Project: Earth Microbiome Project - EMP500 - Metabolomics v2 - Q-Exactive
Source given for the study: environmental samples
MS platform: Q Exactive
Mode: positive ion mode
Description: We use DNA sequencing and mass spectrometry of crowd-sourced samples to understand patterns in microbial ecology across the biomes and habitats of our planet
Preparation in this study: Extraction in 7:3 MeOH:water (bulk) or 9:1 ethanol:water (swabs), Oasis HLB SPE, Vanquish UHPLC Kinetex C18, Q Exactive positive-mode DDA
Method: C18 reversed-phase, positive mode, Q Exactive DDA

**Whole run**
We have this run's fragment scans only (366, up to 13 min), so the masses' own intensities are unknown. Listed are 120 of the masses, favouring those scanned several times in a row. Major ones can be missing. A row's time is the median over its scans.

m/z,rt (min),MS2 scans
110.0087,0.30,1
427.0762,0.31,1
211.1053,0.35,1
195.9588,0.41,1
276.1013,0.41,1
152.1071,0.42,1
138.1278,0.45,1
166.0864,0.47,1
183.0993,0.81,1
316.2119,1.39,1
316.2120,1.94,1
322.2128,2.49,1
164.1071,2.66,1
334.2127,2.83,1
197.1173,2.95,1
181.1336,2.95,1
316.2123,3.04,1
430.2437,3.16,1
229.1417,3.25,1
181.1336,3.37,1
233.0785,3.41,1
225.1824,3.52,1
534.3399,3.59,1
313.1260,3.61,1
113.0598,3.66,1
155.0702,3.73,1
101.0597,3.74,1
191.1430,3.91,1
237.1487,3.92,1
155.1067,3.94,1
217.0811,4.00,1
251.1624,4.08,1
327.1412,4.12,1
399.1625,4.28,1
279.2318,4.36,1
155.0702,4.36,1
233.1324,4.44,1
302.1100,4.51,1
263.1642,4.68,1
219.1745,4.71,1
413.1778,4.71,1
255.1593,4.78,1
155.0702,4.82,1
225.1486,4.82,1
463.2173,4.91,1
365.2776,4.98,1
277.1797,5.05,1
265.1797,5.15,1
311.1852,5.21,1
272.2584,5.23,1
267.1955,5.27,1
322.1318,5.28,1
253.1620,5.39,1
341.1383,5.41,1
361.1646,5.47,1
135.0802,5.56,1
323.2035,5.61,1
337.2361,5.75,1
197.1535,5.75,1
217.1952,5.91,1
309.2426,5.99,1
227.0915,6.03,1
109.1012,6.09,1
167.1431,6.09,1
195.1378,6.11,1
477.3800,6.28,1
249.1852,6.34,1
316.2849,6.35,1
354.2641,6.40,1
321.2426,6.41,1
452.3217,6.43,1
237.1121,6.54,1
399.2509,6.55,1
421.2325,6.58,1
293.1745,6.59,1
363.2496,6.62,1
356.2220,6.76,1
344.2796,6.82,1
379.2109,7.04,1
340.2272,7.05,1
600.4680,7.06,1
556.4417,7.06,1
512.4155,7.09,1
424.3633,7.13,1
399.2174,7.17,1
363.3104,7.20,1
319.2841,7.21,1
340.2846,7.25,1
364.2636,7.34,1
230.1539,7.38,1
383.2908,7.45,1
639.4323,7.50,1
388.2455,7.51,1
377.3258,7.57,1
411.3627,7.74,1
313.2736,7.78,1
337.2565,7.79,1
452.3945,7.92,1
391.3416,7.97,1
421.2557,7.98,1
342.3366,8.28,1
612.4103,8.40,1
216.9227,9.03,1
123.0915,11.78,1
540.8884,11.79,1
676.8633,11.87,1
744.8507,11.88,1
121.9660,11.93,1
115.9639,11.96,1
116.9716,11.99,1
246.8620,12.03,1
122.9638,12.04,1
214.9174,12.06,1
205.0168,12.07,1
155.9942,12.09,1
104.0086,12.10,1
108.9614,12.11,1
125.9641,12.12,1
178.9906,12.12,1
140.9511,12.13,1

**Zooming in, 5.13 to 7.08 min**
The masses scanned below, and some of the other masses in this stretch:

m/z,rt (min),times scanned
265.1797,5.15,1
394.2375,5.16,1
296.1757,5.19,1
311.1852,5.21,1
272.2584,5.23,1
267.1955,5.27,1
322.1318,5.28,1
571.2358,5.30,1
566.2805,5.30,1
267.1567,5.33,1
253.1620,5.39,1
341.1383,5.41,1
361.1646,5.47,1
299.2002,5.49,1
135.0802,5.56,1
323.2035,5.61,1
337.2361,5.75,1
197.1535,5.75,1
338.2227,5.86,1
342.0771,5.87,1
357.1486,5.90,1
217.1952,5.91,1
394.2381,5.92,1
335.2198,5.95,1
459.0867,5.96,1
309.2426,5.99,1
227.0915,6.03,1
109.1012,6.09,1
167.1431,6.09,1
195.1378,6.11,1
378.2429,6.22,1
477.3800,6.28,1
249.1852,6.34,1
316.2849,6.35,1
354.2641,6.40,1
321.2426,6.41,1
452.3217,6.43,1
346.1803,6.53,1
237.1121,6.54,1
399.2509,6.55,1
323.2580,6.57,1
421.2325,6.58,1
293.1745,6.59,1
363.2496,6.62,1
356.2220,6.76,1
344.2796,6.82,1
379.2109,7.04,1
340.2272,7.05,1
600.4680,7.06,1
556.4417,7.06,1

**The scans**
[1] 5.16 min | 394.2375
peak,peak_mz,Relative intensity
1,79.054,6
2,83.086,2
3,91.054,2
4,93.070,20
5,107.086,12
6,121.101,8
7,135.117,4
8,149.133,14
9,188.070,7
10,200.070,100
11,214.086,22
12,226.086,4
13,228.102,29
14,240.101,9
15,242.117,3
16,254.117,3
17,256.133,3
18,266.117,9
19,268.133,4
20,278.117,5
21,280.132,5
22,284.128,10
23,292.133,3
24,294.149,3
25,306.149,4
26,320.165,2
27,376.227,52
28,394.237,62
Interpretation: The ion is C25H32NO3+. (p = 1.00).
Peaks: 79.054 = C6H7+ | 93.070 = C7H9+ | 107.086 = C8H11+ | 121.101 = C9H13+ | 149.133 = C11H17+ | 188.070 = C11H10NO2+ | 200.070 = C12H10NO2+ | 214.086 = C13H12NO2+ | 228.102 = C14H14NO2+ | 240.101 = C15H14NO2+ | 266.117 = C17H16NO2+ | 278.117 = C18H16NO2+ | 280.132 = C18H18NO2+ | 284.128 = C17H18NO3+ | 376.227 = C25H30NO2+ (H2O lost) | 394.237 = C25H32NO3+ (precursor)

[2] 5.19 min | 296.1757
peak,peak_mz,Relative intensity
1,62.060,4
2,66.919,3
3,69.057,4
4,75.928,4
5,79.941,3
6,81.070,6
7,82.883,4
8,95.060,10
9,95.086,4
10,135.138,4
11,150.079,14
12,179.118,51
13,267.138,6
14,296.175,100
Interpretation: Tentative composition C18H22N3O+. (p = 0.82).
Peaks: 62.060 = C2H8NO+ | 81.070 = C6H9+ | 95.060 = C5H7N2+ | 95.086 = C7H11+ | 150.079 = C8H10N2O+• | 179.118 = C10H15N2O+ | 296.175 = C18H22N3O+ (precursor)

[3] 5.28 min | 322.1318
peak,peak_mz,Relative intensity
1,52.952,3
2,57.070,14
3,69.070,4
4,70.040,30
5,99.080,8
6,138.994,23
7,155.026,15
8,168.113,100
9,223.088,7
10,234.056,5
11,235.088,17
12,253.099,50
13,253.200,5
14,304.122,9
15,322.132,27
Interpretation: Tentatively CC(C)(C)C(O)(CC(=O)c1ccc(Cl)cc1)Cn1cncn1 or a related isomer (C16H20ClN3O2, [M+H]+). (p = 0.52).
Peaks: 57.070 = C4H9+ | 69.070 = C5H9+ | 99.080 = C6H11O+ | 138.994 = C7H4ClO+ | 155.026 = C8H8ClO+ | 168.113 = C8H14N3O+ | 223.088 = C13H16ClO+ (C3H5N3O lost) | 235.088 = C14H16ClO+ (C2H5N3O lost) | 253.099 = C14H18ClO2+ (C2H3N3 lost) | 322.132 = C16H21ClN3O2+ (precursor)
Structure candidates for C16H20ClN3O2 [M+H]+, most likely first: CC(C)(C)C(O)(CC(=O)c1ccc(Cl)cc1)Cn1cncn1: 0.39 | something else: 0.61

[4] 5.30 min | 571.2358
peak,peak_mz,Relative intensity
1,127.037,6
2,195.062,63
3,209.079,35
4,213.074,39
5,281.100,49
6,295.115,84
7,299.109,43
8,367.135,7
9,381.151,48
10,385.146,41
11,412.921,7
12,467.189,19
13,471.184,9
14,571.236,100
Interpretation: Likely formula C25H40O13 ([M+Na]+, ion C25H40NaO13+). (p = 0.99). Likely class: Carboxylic acids and derivatives.
Peaks: 127.037 = C4H8NaO3+ | 195.062 = C8H12NaO4+ | 209.079 = C9H14NaO4+ | 213.074 = C8H14NaO5+ | 281.100 = C12H18NaO6+ | 295.115 = C13H20NaO6+ | 381.151 = C17H26NaO8+ | 385.146 = C16H26NaO9+ | 467.189 = C21H32NaO10+ | 471.184 = C20H32NaO11+ | 571.236 = C25H40NaO13+ (precursor)
Structure candidates for C25H40O13 [M+Na]+, most likely first: COC(=O)CC(C)OC(=O)CC(C)OC(=O)CC(C)OC(=O)CC(C)OC(=O)CC(C)OC(=O)CC(C)O (in silico): 0.18 | CCC(O)C(=O)OC(CC)C(=O)OC(CC)C(=O)OC(CC)C(=O)OC(CC)C(=O)OC(CC)C(=O)OC: 0.04 | something else: 0.78

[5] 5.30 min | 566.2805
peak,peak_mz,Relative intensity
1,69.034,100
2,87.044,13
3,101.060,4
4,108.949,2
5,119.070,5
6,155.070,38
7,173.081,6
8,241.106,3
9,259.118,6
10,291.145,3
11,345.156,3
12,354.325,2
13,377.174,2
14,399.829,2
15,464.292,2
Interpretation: Elutes with scan 4, and together they fit one molecule, C25H40O13, as [M+Na]+ there and [M+NH4]+ here. So this ion is probably C25H44NO13+.
Peaks: 69.034 = C4H5O+ | 87.044 = C4H7O2+ | 101.060 = C5H9O2+ | 119.070 = C5H11O3+ | 155.070 = C8H11O3+ | 173.081 = C8H13O4+ | 259.118 = C12H19O6+
Structure candidates for C25H40O13 [M+NH4]+, most likely first: COC(=O)CC(C)OC(=O)CC(C)OC(=O)CC(C)OC(=O)CC(C)OC(=O)CC(C)OC(=O)CC(C)O (in silico): 0.20 | something else: 0.80

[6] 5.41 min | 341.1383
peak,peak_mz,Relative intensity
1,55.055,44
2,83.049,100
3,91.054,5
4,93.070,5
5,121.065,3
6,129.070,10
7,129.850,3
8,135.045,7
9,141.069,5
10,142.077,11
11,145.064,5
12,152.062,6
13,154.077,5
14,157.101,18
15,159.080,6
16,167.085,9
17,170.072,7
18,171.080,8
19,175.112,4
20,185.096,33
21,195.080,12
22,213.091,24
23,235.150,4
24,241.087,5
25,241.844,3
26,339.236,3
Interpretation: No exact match. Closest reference: Lasepitin, CC=C(C)C(=O)OC1c2c(ccc3ccc(=O)oc23)OC(C)(C)C1O ([M+H-H2O]+ 327.1227), shifted by +14.0157 (+CH2). Ion formula C20H21O5+. Treat the relationship as a lead only.
Peaks: 55.055 = C4H7+ | 83.049 = C5H7O+ | 129.070 = C10H9+ | 141.069 = C11H9+ | 142.077 = C11H10+• | 145.064 = C10H9O+ | 157.101 = C12H13+ | 159.080 = C11H11O+ | 167.085 = C13H11+ | 171.080 = C12H11O+ | 185.096 = C13H13O+ | 195.080 = C14H11O+ | 213.091 = C14H13O2+ | 241.087 = C15H13O3+

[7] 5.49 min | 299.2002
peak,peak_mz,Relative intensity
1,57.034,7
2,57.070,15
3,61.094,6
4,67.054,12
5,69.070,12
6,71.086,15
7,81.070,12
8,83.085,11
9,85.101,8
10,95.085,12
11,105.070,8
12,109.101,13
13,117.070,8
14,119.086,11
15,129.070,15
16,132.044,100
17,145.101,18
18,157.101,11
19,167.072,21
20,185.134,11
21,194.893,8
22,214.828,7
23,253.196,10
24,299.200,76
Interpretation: Tentative composition C20H27O2+. (p = 0.54).
Peaks: 57.034 = C3H5O+ | 57.070 = C4H9+ | 67.054 = C5H7+ | 69.070 = C5H9+ | 71.086 = C5H11+ | 81.070 = C6H9+ | 83.085 = C6H11+ | 85.101 = C6H13+ | 95.085 = C7H11+ | 105.070 = C8H9+ | 109.101 = C8H13+ | 117.070 = C9H9+ | 119.086 = C9H11+ | 129.070 = C10H9+ | 145.101 = C11H13+ | 157.101 = C12H13+ | 253.196 = C19H25+ (CH2O2 lost) | 299.200 = C20H27O2+ (precursor)

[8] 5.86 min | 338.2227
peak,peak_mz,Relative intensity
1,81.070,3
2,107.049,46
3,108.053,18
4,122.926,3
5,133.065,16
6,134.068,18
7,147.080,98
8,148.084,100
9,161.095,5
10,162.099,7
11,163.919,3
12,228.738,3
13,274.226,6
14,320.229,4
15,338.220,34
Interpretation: Tentative composition C21H28N3O+. Another ion of the same compound would help confirm this. (p = 0.69).
Peaks: 107.049 = C7H7O+ | 133.065 = C9H9O+ | 147.080 = C10H11O+ | 161.095 = C11H13O+ | 338.220 = C21H28N3O+ (precursor)

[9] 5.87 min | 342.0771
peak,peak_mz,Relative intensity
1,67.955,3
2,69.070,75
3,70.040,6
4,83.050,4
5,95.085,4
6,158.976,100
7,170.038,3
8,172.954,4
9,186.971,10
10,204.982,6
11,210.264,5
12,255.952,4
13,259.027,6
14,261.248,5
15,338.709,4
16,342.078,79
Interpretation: Neutral formula C15H17Cl2N3O2 ([M+H]+); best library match Propiconazole, SMILES CCCC1COC(Cn2cncn2)(c2ccc(Cl)cc2Cl)O1. Compound class: Benzenoids > Benzene and substituted derivatives.
Peaks: 69.070 = C5H9+ | 158.976 = C7H5Cl2+ | 186.971 = C8H5Cl2O+ | 204.982 = C8H7Cl2O2+ | 342.078 = C15H18Cl2N3O2+ (precursor)

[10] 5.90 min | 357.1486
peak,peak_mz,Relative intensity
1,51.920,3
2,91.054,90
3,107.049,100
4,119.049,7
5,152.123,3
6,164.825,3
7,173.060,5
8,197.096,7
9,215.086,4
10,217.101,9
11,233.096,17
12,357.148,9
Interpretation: Formula only (level 4): ion C24H21O3+; adduct uncertain.
Peaks: 91.054 = C7H7+ | 107.049 = C7H7O+ | 119.049 = C8H7O+ | 173.060 = C11H9O2+ | 197.096 = C14H13O+ | 217.101 = C17H13+ | 233.096 = C17H13O+ | 357.148 = C24H21O3+ (precursor)

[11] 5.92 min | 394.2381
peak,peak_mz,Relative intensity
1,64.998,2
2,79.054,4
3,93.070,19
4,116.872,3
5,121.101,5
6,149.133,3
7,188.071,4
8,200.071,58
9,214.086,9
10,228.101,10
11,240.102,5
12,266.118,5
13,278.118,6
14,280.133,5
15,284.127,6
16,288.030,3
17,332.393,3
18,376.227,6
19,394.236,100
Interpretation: Likely formula C25H31NO3 ([M+H]+, ion C25H32NO3+). (p = 0.75).
Peaks: 79.054 = C6H7+ | 93.070 = C7H9+ | 121.101 = C9H13+ | 149.133 = C11H17+ | 188.071 = C11H10NO2+ | 200.071 = C12H10NO2+ | 214.086 = C13H12NO2+ | 228.101 = C14H14NO2+ | 240.102 = C15H14NO2+ | 266.118 = C17H16NO2+ | 278.118 = C18H16NO2+ | 280.133 = C18H18NO2+ | 284.127 = C17H18NO3+ | 376.227 = C25H30NO2+ (H2O lost) | 394.236 = C25H32NO3+ (precursor)

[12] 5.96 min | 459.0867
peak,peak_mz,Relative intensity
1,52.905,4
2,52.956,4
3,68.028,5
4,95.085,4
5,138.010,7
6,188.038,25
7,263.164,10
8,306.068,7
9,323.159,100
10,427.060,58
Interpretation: The ion is C21H17ClFN4O5+.

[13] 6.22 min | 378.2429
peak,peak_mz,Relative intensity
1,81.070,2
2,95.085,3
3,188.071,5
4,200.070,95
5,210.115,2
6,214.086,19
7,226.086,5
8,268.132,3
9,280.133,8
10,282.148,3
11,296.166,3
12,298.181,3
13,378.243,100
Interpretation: The ion is C25H32NO2+. (p = 0.99).
Peaks: 188.071 = C11H10NO2+ | 200.070 = C12H10NO2+ | 214.086 = C13H12NO2+ | 226.086 = C14H12NO2+ | 280.133 = C18H18NO2+ (C7H14 lost) | 378.243 = C25H32NO2+ (precursor)

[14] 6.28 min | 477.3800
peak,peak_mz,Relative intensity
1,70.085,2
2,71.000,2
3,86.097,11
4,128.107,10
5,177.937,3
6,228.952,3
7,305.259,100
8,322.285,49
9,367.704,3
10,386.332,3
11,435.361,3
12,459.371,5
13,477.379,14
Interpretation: Tentative composition C27H49N4O3+. (p = 0.65).
Peaks: 86.097 = C5H12N+ | 128.107 = C7H14NO+ | 305.259 = C19H33N2O+ | 322.285 = C19H36N3O+ | 459.371 = C27H47N4O2+ (H2O lost) | 477.379 = C27H49N4O3+ (precursor)

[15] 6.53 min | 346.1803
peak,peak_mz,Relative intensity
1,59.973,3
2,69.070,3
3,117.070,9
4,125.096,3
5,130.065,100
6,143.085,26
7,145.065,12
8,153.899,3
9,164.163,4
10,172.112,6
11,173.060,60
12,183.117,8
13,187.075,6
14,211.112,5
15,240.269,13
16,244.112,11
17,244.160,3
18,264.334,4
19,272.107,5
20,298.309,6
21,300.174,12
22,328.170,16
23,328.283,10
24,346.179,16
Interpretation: The ion is C23H24NO2+. (p = 0.99). Likely class: Indoles and derivatives.
Peaks: 117.070 = C9H9+ | 130.065 = C9H8N+ | 143.085 = C11H11+ | 145.065 = C10H9O+ | 172.112 = C12H14N+ | 173.060 = C11H9O2+ | 183.117 = C14H15+ | 187.075 = C12H11O2+ | 211.112 = C15H15O+ | 244.112 = C18H14N+ | 272.107 = C19H14NO+ (C4H10O lost) | 300.174 = C22H22N+ (CH2O2 lost) | 328.170 = C23H22NO+ (H2O lost) | 346.179 = C23H24NO2+ (precursor)

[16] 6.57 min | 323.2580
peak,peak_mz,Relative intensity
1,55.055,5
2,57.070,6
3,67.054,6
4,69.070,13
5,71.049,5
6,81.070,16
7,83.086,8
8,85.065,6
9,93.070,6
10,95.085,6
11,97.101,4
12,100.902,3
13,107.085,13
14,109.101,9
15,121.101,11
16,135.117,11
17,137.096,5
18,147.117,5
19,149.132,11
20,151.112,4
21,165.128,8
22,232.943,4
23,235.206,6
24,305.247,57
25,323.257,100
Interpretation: Likely formula C20H34O3 ([M+H]+, ion C20H35O3+). (p = 0.83).
Peaks: 55.055 = C4H7+ | 57.070 = C4H9+ | 67.054 = C5H7+ | 69.070 = C5H9+ | 71.049 = C4H7O+ | 81.070 = C6H9+ | 83.086 = C6H11+ | 85.065 = C5H9O+ | 93.070 = C7H9+ | 95.085 = C7H11+ | 97.101 = C7H13+ | 107.085 = C8H11+ | 109.101 = C8H13+ | 121.101 = C9H13+ | 135.117 = C10H15+ | 137.096 = C9H13O+ | 147.117 = C11H15+ | 149.132 = C11H17+ | 151.112 = C10H15O+ | 165.128 = C11H17O+ | 235.206 = C16H27O+ (C4H8O2 lost) | 305.247 = C20H33O2+ (H2O lost) | 323.257 = C20H35O3+ (precursor)
Structure candidates for C20H34O3 [M+H]+, most likely first: CCCc1oc(CCCCCCCCCCC(=O)O)c(C)c1C: 0.19 | CCCCCc1oc(CCCCCCCCC(=O)O)c(C)c1C: 0.10 | something else: 0.71

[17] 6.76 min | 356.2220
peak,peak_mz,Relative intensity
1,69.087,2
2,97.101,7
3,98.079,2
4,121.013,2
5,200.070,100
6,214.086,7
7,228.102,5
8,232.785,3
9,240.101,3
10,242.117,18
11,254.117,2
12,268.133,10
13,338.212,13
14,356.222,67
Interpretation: The ion is C22H30NO3+. (p = 1.00). Likely class: Pyridines and derivatives.
Peaks: 97.101 = C7H13+ | 200.070 = C12H10NO2+ | 214.086 = C13H12NO2+ | 228.102 = C14H14NO2+ | 242.117 = C15H16NO2+ | 268.133 = C17H18NO2+ (C5H12O lost) | 338.212 = C22H28NO2+ (H2O lost) | 356.222 = C22H30NO3+ (precursor)

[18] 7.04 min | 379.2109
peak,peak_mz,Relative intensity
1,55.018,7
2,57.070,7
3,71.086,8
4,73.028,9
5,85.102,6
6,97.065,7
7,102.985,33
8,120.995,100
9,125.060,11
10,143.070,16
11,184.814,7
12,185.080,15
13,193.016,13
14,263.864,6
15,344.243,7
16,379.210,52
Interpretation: Small ions: 143.070 C7H11O3+, 125.060 C7H9O2+, 97.065 C6H9O+, 73.028 C3H5O2+, 71.086 C5H11+, 57.070 C4H9+, 55.018 C3H3O+.

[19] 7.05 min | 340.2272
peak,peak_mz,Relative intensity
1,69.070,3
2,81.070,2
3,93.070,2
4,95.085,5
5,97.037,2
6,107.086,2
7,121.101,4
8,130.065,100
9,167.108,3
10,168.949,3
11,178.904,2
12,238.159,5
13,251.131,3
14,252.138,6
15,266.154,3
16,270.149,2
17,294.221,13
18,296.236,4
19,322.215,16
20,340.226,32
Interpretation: Likely formula C22H29NO2 ([M+H]+, ion C22H30NO2+). (p = 0.71).
Peaks: 95.085 = C7H11+ | 130.065 = C9H8N+ | 238.159 = C17H20N+ | 252.138 = C17H18NO+ (C5H12O lost) | 294.221 = C21H28N+ (CH2O2 lost) | 340.226 = C22H30NO2+ (precursor)

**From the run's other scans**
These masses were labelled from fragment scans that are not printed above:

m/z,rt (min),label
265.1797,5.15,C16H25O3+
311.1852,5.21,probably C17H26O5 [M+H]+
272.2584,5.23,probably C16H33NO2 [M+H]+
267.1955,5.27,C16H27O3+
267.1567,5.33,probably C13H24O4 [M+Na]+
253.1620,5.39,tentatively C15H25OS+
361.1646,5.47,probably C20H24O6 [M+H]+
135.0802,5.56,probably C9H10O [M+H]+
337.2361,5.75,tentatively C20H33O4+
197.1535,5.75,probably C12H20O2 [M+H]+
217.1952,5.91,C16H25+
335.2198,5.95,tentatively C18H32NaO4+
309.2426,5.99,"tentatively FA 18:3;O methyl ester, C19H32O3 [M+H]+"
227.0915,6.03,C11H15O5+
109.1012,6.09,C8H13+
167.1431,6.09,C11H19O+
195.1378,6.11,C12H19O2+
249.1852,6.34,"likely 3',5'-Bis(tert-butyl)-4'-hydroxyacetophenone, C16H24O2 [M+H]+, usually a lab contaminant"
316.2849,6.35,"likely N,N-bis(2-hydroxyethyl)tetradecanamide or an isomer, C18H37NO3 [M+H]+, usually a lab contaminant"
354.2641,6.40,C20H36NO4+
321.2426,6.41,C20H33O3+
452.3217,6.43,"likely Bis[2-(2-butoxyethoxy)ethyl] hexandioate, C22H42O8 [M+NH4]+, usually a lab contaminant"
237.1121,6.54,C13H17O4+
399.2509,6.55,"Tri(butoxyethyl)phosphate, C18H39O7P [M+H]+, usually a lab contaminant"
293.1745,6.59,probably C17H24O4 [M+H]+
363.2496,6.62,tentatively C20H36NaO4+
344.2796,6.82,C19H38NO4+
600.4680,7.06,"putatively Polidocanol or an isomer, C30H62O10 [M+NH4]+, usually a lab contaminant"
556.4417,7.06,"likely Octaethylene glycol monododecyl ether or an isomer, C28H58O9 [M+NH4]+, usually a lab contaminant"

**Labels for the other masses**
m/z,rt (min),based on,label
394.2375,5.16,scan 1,C25H32NO3+
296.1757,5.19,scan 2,tentatively C18H22N3O+
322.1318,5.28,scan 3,"tentatively CC(C)(C)C(O)(CC(=O)c1ccc(Cl)cc1)Cn1cncn1 or an isomer, C16H20ClN3O2 [M+H]+"
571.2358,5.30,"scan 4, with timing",probably [M+Na]+ of the molecule that gives 566.2805 (C25H40O13)
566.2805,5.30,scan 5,probably C25H40O13 [M+NH4]+
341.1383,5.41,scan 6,C20H21O5+
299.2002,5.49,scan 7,tentatively C20H27O2+
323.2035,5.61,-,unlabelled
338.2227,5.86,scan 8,tentatively C21H28N3O+
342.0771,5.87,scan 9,"putatively Propiconazole, C15H17Cl2N3O2 [M+H]+"
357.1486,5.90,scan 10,C24H21O3+
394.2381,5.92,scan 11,probably C25H31NO3 [M+H]+
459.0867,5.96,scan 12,probably C21H17ClFN4O5+
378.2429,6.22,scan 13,C25H32NO2+
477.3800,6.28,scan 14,tentatively C27H49N4O3+
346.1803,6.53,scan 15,C23H24NO2+
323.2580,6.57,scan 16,probably C20H34O3 [M+H]+
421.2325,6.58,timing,"probably [M+Na]+ of the molecule that gives 399.2509 (Tri(butoxyethyl)phosphate), usually a lab contaminant"
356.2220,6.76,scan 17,C22H30NO3+
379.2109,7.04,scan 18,unlabelled
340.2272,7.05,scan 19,probably C22H29NO2 [M+H]+

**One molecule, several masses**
- At 5.30 min, 2 masses probably come from one molecule, C25H40O13: 566.2805 [M+NH4]+ and 571.2358 [M+Na]+.
- At 6.55 min, 2 masses probably come from one molecule, Tri(butoxyethyl)phosphate (C18H39O7P), usually a lab contaminant: 399.2509 [M+H]+ and 421.2325 [M+Na]+.